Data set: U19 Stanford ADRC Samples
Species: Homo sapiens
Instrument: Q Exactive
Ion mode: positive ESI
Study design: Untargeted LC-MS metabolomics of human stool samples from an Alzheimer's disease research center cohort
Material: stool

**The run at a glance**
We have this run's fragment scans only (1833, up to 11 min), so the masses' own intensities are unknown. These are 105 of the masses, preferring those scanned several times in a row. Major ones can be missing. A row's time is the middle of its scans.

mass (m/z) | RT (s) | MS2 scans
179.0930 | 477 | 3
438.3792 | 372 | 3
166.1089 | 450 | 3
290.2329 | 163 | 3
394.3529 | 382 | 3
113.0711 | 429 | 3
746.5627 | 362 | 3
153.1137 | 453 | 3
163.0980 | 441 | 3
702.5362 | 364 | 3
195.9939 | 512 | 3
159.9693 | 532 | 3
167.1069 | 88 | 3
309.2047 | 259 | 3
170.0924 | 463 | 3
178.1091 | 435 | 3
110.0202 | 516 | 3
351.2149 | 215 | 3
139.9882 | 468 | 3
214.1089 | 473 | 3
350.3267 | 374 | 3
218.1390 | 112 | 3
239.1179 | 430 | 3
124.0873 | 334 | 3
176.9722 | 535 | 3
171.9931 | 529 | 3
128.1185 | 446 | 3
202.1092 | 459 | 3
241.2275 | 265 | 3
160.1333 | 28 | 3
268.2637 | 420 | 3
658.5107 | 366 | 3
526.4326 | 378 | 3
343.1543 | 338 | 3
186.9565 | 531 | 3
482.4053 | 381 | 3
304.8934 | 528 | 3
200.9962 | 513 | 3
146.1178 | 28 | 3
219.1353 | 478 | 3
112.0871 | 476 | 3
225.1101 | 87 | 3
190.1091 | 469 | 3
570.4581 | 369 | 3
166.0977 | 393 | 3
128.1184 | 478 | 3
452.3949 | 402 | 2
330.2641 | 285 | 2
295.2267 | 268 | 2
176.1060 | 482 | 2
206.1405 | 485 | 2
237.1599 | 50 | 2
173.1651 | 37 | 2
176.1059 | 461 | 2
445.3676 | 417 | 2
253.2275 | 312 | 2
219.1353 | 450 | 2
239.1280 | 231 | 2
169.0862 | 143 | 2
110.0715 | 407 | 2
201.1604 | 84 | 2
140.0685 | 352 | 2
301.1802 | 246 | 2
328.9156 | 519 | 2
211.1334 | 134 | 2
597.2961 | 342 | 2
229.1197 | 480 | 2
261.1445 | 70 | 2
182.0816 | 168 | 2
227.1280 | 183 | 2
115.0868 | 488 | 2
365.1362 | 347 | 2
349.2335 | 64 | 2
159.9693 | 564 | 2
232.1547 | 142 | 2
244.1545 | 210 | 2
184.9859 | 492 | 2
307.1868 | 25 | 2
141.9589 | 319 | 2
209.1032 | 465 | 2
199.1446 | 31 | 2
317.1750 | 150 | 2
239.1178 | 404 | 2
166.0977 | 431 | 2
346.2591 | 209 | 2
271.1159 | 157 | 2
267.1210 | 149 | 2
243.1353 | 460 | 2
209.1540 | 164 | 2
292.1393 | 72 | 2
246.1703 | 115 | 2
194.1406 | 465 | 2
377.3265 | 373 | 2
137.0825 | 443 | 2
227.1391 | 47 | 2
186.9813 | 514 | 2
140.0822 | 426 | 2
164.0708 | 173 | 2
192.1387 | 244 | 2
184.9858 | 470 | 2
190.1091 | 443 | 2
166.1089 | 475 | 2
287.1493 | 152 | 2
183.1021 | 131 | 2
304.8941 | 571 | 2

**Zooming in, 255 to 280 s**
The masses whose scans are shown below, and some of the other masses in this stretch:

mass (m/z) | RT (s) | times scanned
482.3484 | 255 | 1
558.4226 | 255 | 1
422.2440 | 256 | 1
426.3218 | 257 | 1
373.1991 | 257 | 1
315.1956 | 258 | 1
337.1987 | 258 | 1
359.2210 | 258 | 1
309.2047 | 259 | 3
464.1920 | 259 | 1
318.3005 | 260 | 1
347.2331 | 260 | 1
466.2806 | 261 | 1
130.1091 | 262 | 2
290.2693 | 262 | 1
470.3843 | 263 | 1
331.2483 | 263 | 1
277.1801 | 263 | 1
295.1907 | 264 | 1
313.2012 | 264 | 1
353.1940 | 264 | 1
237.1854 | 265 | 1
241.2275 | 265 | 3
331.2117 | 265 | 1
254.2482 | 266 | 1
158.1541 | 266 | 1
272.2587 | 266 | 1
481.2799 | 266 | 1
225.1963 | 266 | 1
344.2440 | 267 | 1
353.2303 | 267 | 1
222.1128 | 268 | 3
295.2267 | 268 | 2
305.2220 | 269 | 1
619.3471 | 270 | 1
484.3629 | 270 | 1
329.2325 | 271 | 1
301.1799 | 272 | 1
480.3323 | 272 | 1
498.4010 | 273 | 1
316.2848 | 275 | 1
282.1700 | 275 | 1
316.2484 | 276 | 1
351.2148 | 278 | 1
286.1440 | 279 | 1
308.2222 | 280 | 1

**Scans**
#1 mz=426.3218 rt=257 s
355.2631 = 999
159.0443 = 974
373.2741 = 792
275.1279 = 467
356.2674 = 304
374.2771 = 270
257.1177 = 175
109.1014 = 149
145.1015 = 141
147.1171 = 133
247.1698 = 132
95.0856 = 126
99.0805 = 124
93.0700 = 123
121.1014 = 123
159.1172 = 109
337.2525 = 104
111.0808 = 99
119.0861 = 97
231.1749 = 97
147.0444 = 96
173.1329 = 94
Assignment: Likely formula C24H40O5 ([M+NH4]+, ion C24H44NO5+). Likely class: Steroids and steroid derivatives.
Structure candidates for C24H40O5 [M+NH4]+, most likely first:
  0.16 Muricholic acid, CC(CCC(=O)O)C1CCC2C3C(O)C(O)C4CC(O)CCC4(C)C3CCC12C
  0.11 cholic acid, CC(CCC(=O)O)C1CCC2C3C(O)CC4CC(O)CCC4(C)C3CC(O)C12C
  0.10 CC(CCC(=O)O)C1CCC2C3C(O)CC4CC(O)CCC4(C)C3C(O)CC12C
  0.07 3a,4b,12a-Trihydroxy-5b-cholanoic acid, CC(CCC(=O)O)C1CCC2C3CCC4C(O)C(O)CCC4(C)C3CC(O)C12C
  0.07 CC(CCC(=O)O)C1CC(O)C2C3CCC4CC(O)CCC4(C)C3C(O)CC12C
  0.49 not listed
Fragment ions:
  93.0700 = C7H9+
  95.0856 = C7H11+
  99.0805 = C6H11O+
  109.1014 = C8H13+
  111.0808 = C7H11O+
  119.0861 = C9H11+
  121.1014 = C9H13+
  145.1015 = C11H13+
  147.0444 = C9H7O2+
  147.1171 = C11H15+
  159.0443 = C10H7O2+
  159.1172 = C12H15+
  173.1329 = C13H17+
  231.1749 = C16H23O+
  337.2525 = C24H33O+
  355.2631 = C24H35O2+
  373.2741 = C24H37O3+

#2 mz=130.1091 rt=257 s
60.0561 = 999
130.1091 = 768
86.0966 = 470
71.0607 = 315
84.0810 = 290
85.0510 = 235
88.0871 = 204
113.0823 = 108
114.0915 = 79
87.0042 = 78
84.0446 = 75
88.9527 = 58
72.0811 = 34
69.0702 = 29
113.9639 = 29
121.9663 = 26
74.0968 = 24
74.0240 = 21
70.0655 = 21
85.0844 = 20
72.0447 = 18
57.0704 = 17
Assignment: Likely formula C4H11N5 ([M+H]+, ion C4H12N5+). Likely class: Organonitrogen compounds.
Fragment ions:
  71.0607 = C3H7N2+
  88.0871 = C3H10N3+
  113.0823 = C4H9N4+
  130.1091 = C4H12N5+ (precursor)

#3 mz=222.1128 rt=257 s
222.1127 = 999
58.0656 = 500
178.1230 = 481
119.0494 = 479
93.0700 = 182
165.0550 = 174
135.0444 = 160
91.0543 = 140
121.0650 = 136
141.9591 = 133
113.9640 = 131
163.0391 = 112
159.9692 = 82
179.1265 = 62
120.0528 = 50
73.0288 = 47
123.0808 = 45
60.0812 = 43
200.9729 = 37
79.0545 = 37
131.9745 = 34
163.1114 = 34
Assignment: The ion is C12H16NO3+.
Fragment ions:
  58.0656 = C3H8N+
  60.0812 = C3H10N+
  73.0288 = C3H5O2+
  79.0545 = C6H7+
  91.0543 = C7H7+
  93.0700 = C7H9+
  119.0494 = C8H7O+
  121.0650 = C8H9O+
  123.0808 = C8H11O+
  135.0444 = C8H7O2+
  163.0391 = C9H7O3+
  163.1114 = C11H15O+
  165.0550 = C9H9O3+
  178.1230 = C11H16NO+
  222.1127 = C12H16NO3+ (precursor)

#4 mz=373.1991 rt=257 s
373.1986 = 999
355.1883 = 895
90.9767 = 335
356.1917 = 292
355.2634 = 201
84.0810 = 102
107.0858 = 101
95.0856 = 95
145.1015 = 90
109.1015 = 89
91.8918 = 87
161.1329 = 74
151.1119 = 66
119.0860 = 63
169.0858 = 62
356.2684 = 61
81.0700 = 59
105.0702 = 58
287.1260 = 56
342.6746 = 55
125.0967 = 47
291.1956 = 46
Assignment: Mass differences fit H2O to 355.1883. By mass alone: 161.1329 C12H17+, 151.1119 C10H15O+, 145.1015 C11H13+, 125.0967 C8H13O+, 119.0860 C9H11+, 109.1015 C8H13+, 107.0858 C8H11+, 105.0702 C8H9+, 95.0856 C7H11+, 84.0810 C5H10N+, 81.0700 C6H9+. No formula scored well. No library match.

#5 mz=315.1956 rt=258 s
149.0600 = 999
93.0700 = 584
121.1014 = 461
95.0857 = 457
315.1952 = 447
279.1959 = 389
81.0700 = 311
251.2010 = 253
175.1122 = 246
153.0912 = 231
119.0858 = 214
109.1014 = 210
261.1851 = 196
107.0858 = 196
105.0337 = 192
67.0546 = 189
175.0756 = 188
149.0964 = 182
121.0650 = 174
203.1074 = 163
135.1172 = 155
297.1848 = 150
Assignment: The ion is C20H27O3+.
Fragment ions:
  67.0546 = C5H7+
  81.0700 = C6H9+
  93.0700 = C7H9+
  95.0857 = C7H11+
  105.0337 = C7H5O+
  107.0858 = C8H11+
  109.1014 = C8H13+
  119.0858 = C9H11+
  121.0650 = C8H9O+
  121.1014 = C9H13+
  135.1172 = C10H15+
  149.0600 = C9H9O2+
  149.0964 = C10H13O+
  153.0912 = C9H13O2+
  175.0756 = C11H11O2+
  175.1122 = C12H15O+
  203.1074 = C13H15O2+
  261.1851 = C17H25O2+
  297.1848 = C20H25O2+
  315.1952 = C20H27O3+ (precursor)

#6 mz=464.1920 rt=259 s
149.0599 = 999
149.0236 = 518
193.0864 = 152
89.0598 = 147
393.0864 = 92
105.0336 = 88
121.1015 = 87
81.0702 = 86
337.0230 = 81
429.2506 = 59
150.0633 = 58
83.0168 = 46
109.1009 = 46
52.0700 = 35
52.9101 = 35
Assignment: Likely formula C23H26O9 ([M+NH4]+, ion C23H30NO9+). Likely class: Benzene and substituted derivatives.
Structure candidates for C23H26O9 [M+NH4]+, most likely first:
  0.23 O=C(OCCOCCOC(=O)c1ccccc1C(=O)OCCOCCO)c1ccccc1 (in silico)
  0.77 not listed
Fragment ions:
  81.0702 = C6H9+
  89.0598 = C4H9O2+
  105.0336 = C7H5O+
  109.1009 = C8H13+
  121.1015 = C9H13+
  149.0236 = C8H5O3+
  149.0599 = C9H9O2+
  193.0864 = C11H13O3+

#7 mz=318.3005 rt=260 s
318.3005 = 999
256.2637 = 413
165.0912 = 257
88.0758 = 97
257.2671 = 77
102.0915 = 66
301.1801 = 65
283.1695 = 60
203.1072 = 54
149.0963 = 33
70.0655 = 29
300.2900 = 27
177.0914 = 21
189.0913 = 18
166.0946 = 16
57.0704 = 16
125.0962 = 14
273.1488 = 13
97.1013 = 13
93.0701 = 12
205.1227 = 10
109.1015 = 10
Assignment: The ion is C18H40NO3+.
Fragment ions:
  70.0655 = C4H8N+
  88.0758 = C4H10NO+
  102.0915 = C5H12NO+
  256.2637 = C16H34NO+
  300.2900 = C18H38NO2+
  318.3005 = C18H40NO3+ (precursor)

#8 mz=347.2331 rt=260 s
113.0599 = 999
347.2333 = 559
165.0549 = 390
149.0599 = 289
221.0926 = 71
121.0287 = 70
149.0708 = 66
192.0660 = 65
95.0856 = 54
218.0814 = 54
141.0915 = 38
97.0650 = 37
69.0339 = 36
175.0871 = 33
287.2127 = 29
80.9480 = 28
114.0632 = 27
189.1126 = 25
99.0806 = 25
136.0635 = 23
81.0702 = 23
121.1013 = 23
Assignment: The ion is C20H31N2O3+.
Fragment ions:
  95.0856 = C7H11+
  113.0599 = C6H9O2+
  121.0287 = C7H5O2+
  149.0599 = C9H9O2+
  149.0708 = C8H9N2O+
  165.0549 = C9H9O3+
  192.0660 = C10H10NO3+
  218.0814 = C12H12NO3+
  221.0926 = C11H13N2O3+
  347.2333 = C20H31N2O3+ (precursor)

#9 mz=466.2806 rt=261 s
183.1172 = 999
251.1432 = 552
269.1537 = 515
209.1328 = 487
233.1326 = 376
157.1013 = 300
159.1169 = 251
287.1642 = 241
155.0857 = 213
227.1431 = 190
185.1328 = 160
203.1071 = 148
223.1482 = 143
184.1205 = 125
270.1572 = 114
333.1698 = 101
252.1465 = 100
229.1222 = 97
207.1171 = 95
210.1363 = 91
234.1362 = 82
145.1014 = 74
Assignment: Tentatively CCC(C)(C)C(=O)OC1CC(C(=O)O)C=C2C=CC(C)C(CCC3CC(O)CC(=O)O3)C21 or a related isomer (C25H36O7, [M+NH4]+).
Structure candidates for C25H36O7 [M+NH4]+, most likely first:
  0.26 CCC(C)(C)C(=O)OC1CC(C(=O)O)C=C2C=CC(C)C(CCC3CC(O)CC(=O)O3)C21
  0.04 CCC(C)(C)C(=O)OC1(C(=O)O)CC=CC2=CCC(C)C(CCC3CC(O)CC(=O)O3)C21
  0.70 not listed
Fragment ions:
  145.1014 = C11H13+
  155.0857 = C12H11+
  157.1013 = C12H13+
  159.1169 = C12H15+
  183.1172 = C14H15+
  185.1328 = C14H17+
  203.1071 = C13H15O2+
  207.1171 = C16H15+
  209.1328 = C16H17+
  223.1482 = C17H19+
  227.1431 = C16H19O+
  229.1222 = C15H17O2+
  233.1326 = C18H17+
  251.1432 = C18H19O+
  287.1642 = C18H23O3+
  333.1698 = C19H25O5+

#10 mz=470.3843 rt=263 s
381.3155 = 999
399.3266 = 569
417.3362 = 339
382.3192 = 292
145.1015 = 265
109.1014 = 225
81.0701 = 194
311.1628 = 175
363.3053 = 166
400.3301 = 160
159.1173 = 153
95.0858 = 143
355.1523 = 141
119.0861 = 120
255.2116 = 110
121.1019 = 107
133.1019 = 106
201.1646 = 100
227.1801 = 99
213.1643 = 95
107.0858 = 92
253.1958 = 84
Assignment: Likely formula C27H48O5 ([M+NH4]+, ion C27H52NO5+). Likely class: Steroids and steroid derivatives.
Structure candidates for C27H48O5 [M+NH4]+, most likely first:
  0.14 5beta-Bufol, CC(CCCC(C)(O)CO)C1CCC2C3C(O)CC4CC(O)CCC4(C)C3CC(O)C12C
  0.08 5b-Cholestane-3a,7a,12a,24,25-pentol, CC(CCC(O)C(C)(C)O)C1CCC2C3C(O)CC4CC(O)CCC4(C)C3CC(O)C12C
  0.05 5b-Cholestane-3a,7a,12a,23R,25-pentol, CC(CC(O)CC(C)(C)O)C1CCC2C3C(O)CC4CC(O)CCC4(C)C3CC(O)C12C
  0.04 5beta-cholestane-3alpha,7alpha,12alpha,24,26-pentol, CC(CO)C(O)CCC(C)C1CCC2C3C(O)CC4CC(O)CCC4(C)C3CC(O)C12C
  0.69 not listed
Fragment ions:
  81.0701 = C6H9+
  95.0858 = C7H11+
  107.0858 = C8H11+
  109.1014 = C8H13+
  119.0861 = C9H11+
  121.1019 = C9H13+
  133.1019 = C10H13+
  145.1015 = C11H13+
  159.1173 = C12H15+
  201.1646 = C15H21+
  213.1643 = C16H21+
  227.1801 = C17H23+
  253.1958 = C19H25+
  255.2116 = C19H27+
  381.3155 = C27H41O+
  399.3266 = C27H43O2+
  417.3362 = C27H45O3+

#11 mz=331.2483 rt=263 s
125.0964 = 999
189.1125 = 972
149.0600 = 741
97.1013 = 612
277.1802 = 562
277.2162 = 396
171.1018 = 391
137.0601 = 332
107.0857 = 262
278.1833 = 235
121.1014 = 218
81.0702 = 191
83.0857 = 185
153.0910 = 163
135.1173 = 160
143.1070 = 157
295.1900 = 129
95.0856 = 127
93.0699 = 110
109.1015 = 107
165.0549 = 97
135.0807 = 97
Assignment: Likely formula C18H34O5 ([M+H]+, ion C18H35O5+).
Fragment ions:
  81.0702 = C6H9+
  83.0857 = C6H11+
  93.0699 = C7H9+
  95.0856 = C7H11+
  97.1013 = C7H13+
  107.0857 = C8H11+
  109.1015 = C8H13+
  121.1014 = C9H13+
  125.0964 = C8H13O+
  135.0807 = C9H11O+
  135.1173 = C10H15+
  137.0601 = C8H9O2+
  143.1070 = C8H15O2+
  149.0600 = C9H9O2+
  153.0910 = C9H13O2+
  171.1018 = C9H15O3+
  189.1125 = C9H17O4+
  277.2162 = C18H29O2+

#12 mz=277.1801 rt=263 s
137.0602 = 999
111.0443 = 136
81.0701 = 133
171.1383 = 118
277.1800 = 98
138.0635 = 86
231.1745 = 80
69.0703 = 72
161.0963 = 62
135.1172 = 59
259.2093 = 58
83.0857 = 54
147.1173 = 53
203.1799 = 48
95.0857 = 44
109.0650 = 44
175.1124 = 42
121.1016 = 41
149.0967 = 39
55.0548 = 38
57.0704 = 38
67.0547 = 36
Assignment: The ion is C17H25O3+.
Fragment ions:
  69.0703 = C5H9+
  81.0701 = C6H9+
  83.0857 = C6H11+
  95.0857 = C7H11+
  109.0650 = C7H9O+
  111.0443 = C6H7O2+
  121.1016 = C9H13+
  135.1172 = C10H15+
  137.0602 = C8H9O2+
  147.1173 = C11H15+
  161.0963 = C11H13O+
  171.1383 = C10H19O2+
  175.1124 = C12H15O+
  203.1799 = C15H23+
  231.1745 = C16H23O+
  277.1800 = C17H25O3+ (precursor)

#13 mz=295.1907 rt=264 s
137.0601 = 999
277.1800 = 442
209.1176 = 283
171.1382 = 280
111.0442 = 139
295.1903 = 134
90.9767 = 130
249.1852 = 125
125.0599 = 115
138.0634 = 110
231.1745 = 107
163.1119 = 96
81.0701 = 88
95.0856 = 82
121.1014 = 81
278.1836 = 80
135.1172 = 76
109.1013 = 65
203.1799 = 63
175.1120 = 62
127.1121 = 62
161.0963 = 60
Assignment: The ion is C17H27O4+.
Fragment ions:
  81.0701 = C6H9+
  95.0856 = C7H11+
  109.1013 = C8H13+
  111.0442 = C6H7O2+
  121.1014 = C9H13+
  125.0599 = C7H9O2+
  127.1121 = C8H15O+
  135.1172 = C10H15+
  137.0601 = C8H9O2+
  161.0963 = C11H13O+
  163.1119 = C11H15O+
  171.1382 = C10H19O2+
  175.1120 = C12H15O+
  203.1799 = C15H23+
  209.1176 = C12H17O3+
  231.1745 = C16H23O+
  249.1852 = C16H25O2+
  277.1800 = C17H25O3+
  295.1903 = C17H27O4+ (precursor)

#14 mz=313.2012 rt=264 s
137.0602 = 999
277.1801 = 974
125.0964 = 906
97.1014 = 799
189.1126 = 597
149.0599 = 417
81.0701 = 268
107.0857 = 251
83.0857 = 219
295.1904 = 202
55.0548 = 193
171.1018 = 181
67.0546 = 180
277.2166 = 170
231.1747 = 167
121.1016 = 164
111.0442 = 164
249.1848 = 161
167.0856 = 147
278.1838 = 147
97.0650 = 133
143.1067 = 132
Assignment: Ion formula probably C17H29O5+.
Fragment ions:
  55.0548 = C4H7+
  67.0546 = C5H7+
  81.0701 = C6H9+
  83.0857 = C6H11+
  97.0650 = C6H9O+
  97.1014 = C7H13+
  107.0857 = C8H11+
  111.0442 = C6H7O2+
  121.1016 = C9H13+
  125.0964 = C8H13O+
  137.0602 = C8H9O2+
  143.1067 = C8H15O2+
  149.0599 = C9H9O2+
  167.0856 = C13H11+
  171.1018 = C9H15O3+
  189.1126 = C9H17O4+
  231.1747 = C16H23O+
  249.1848 = C16H25O2+
  277.1801 = C17H25O3+
  295.1904 = C17H27O4+

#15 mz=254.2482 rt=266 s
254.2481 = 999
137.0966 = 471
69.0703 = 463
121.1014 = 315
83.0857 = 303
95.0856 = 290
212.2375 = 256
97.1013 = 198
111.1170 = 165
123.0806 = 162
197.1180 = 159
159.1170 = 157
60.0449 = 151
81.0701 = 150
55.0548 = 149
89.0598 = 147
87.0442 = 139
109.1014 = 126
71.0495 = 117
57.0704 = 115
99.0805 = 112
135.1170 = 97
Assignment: The ion is C16H32NO+.
Fragment ions:
  55.0548 = C4H7+
  57.0704 = C4H9+
  60.0449 = C2H6NO+
  69.0703 = C5H9+
  71.0495 = C4H7O+
  81.0701 = C6H9+
  83.0857 = C6H11+
  95.0856 = C7H11+
  97.1013 = C7H13+
  99.0805 = C6H11O+
  109.1014 = C8H13+
  111.1170 = C8H15+
  121.1014 = C9H13+
  123.0806 = C8H11O+
  135.1170 = C10H15+
  137.0966 = C9H13O+
  212.2375 = C14H30N+
  254.2481 = C16H32NO+ (precursor)

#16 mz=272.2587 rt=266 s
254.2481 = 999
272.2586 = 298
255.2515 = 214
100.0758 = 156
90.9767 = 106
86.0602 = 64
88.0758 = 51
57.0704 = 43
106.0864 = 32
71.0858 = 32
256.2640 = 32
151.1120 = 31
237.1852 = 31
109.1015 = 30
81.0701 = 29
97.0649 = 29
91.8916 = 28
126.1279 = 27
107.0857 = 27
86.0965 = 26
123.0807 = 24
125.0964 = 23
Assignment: Likely formula C16H33NO2 ([M+H]+, ion C16H34NO2+).
Structure candidates for C16H33NO2 [M+H]+, most likely first:
  0.11 CCCCCCCCCCCCN1CCOC(O)C1 (in silico)
  0.89 not listed
Fragment ions:
  57.0704 = C4H9+
  86.0602 = C4H8NO+
  88.0758 = C4H10NO+
  100.0758 = C5H10NO+
  254.2481 = C16H32NO+
  272.2586 = C16H34NO2+ (precursor)

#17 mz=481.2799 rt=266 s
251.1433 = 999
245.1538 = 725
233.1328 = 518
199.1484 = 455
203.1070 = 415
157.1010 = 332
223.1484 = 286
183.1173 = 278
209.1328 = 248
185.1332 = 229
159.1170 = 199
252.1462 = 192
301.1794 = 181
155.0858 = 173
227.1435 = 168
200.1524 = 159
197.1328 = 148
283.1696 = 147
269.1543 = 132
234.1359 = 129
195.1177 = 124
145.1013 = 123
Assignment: By mass alone: 159.1170 C12H15+, 157.1010 C12H13+, 155.0858 C12H11+, 145.1013 C11H13+. No formula scored well. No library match.

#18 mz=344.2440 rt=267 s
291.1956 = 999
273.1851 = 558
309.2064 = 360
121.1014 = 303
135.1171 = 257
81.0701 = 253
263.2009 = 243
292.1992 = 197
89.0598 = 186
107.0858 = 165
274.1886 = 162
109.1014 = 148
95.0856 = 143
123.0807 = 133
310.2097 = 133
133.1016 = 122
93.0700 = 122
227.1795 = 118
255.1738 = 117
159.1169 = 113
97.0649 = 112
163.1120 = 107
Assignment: Likely formula C18H30O5 ([M+NH4]+, ion C18H34NO5+).
Fragment ions:
  81.0701 = C6H9+
  93.0700 = C7H9+
  95.0856 = C7H11+
  97.0649 = C6H9O+
  107.0858 = C8H11+
  109.1014 = C8H13+
  121.1014 = C9H13+
  123.0807 = C8H11O+
  133.1016 = C10H13+
  135.1171 = C10H15+
  159.1169 = C12H15+
  163.1120 = C11H15O+
  227.1795 = C17H23+
  255.1738 = C18H23O+
  263.2009 = C17H27O2+
  273.1851 = C18H25O2+
  291.1956 = C18H27O3+
  309.2064 = C18H29O4+

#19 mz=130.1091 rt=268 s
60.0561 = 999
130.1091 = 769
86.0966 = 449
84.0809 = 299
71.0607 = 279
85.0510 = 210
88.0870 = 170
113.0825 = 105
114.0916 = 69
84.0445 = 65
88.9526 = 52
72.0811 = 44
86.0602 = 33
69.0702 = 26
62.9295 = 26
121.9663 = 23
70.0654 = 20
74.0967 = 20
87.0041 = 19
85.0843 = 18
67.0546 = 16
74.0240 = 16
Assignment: Likely formula C4H11N5 ([M+H]+, ion C4H12N5+). Likely class: Organonitrogen compounds.
Fragment ions:
  71.0607 = C3H7N2+
  88.0870 = C3H10N3+
  113.0825 = C4H9N4+
  130.1091 = C4H12N5+ (precursor)

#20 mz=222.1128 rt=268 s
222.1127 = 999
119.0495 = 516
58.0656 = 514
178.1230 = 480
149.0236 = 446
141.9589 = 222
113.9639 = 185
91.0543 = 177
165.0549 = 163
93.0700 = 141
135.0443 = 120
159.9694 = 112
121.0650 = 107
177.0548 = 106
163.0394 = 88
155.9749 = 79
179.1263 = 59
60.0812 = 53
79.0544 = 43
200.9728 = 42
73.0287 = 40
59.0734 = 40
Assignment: The ion is C12H16NO3+.
Structure candidates for C12H16NO3 [M]+, most likely first:
  0.10 C[N+](C)(C)CC(=O)c1ccc(C(=O)O)cc1 (in silico)
  0.03 [2-(1,3-benzodioxol-5-yl)-2-oxoethyl]-trimethylazanium, C[N+](C)(C)CC(=O)c1ccc2c(c1)OCO2
  0.87 not listed
Fragment ions:
  58.0656 = C3H8N+
  60.0812 = C3H10N+
  73.0287 = C3H5O2+
  79.0544 = C6H7+
  91.0543 = C7H7+
  93.0700 = C7H9+
  119.0495 = C8H7O+
  121.0650 = C8H9O+
  135.0443 = C8H7O2+
  149.0236 = C8H5O3+
  163.0394 = C9H7O3+
  165.0549 = C9H9O3+
  177.0548 = C10H9O3+
  178.1230 = C11H16NO+
  222.1127 = C12H16NO3+ (precursor)

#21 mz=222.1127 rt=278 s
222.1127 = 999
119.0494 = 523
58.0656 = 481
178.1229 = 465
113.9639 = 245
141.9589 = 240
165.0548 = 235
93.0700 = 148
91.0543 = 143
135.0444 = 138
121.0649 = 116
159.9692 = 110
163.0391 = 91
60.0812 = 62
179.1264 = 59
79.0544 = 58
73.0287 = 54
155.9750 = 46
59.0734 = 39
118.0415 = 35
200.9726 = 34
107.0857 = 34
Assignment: The ion is C12H16NO3+.
Fragment ions:
  58.0656 = C3H8N+
  60.0812 = C3H10N+
  73.0287 = C3H5O2+
  79.0544 = C6H7+
  91.0543 = C7H7+
  93.0700 = C7H9+
  107.0857 = C8H11+
  119.0494 = C8H7O+
  121.0649 = C8H9O+
  135.0444 = C8H7O2+
  163.0391 = C9H7O3+
  165.0548 = C9H9O3+
  178.1229 = C11H16NO+
  222.1127 = C12H16NO3+ (precursor)

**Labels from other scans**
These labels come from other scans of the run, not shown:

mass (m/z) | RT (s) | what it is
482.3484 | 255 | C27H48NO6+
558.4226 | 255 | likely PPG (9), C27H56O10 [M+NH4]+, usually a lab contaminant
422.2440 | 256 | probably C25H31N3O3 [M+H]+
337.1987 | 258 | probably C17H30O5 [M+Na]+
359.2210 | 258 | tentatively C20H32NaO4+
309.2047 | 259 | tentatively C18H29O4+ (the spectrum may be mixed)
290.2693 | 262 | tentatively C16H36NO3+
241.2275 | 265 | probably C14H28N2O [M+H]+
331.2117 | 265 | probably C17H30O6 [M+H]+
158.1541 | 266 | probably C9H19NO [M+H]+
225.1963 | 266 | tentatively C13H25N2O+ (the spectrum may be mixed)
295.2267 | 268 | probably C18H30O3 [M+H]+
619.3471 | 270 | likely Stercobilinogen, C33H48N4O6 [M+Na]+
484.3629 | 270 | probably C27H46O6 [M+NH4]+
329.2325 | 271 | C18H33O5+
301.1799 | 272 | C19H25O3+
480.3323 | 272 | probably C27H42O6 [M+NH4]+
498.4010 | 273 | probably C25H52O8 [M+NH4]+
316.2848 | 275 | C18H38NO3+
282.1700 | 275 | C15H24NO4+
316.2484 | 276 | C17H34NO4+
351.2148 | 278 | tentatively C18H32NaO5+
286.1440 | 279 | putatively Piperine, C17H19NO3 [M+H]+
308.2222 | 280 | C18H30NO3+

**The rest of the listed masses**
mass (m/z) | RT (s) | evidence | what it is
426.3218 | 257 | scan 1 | probably C24H40O5 [M+NH4]+
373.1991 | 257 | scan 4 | unlabelled
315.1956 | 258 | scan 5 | C20H27O3+
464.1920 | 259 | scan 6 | probably C23H26O9 [M+NH4]+
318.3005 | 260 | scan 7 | C18H40NO3+
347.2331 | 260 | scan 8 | C20H31N2O3+
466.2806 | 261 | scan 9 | tentatively CCC(C)(C)C(=O)OC1CC(C(=O)O)C=C2C=CC(C)C(CCC3CC(O)CC(=O)O3)C21 or an isomer, C25H36O7 [M+NH4]+
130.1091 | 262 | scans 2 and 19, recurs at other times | probably C4H11N5 [M+H]+ (perhaps background, or a peak's tail)
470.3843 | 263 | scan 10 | probably C27H48O5 [M+NH4]+
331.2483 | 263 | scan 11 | probably C18H34O5 [M+H]+
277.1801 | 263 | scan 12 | C17H25O3+
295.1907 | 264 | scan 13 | C17H27O4+
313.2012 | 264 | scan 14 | tentatively C17H29O5+
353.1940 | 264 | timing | probably [M+Na]+ of the molecule that gives 331.2117 (C17H30O6)
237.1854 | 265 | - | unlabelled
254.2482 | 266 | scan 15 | C16H32NO+
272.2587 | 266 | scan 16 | probably C16H33NO2 [M+H]+
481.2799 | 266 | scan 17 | unlabelled
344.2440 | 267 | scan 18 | probably C18H30O5 [M+NH4]+
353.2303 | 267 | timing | probably [M+Na]+ of the molecule that gives 331.2483 (C18H34O5)
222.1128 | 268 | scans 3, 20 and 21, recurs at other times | C12H16NO3+ (perhaps background, or a peak's tail)
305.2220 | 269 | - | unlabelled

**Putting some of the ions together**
- At 263 s, 2 masses probably come from one molecule, C18H34O5: 331.2483 [M+H]+ and 353.2303 [M+Na]+.
- At 265 s, 2 masses probably come from one molecule, C17H30O6: 331.2117 [M+H]+ and 353.1940 [M+Na]+.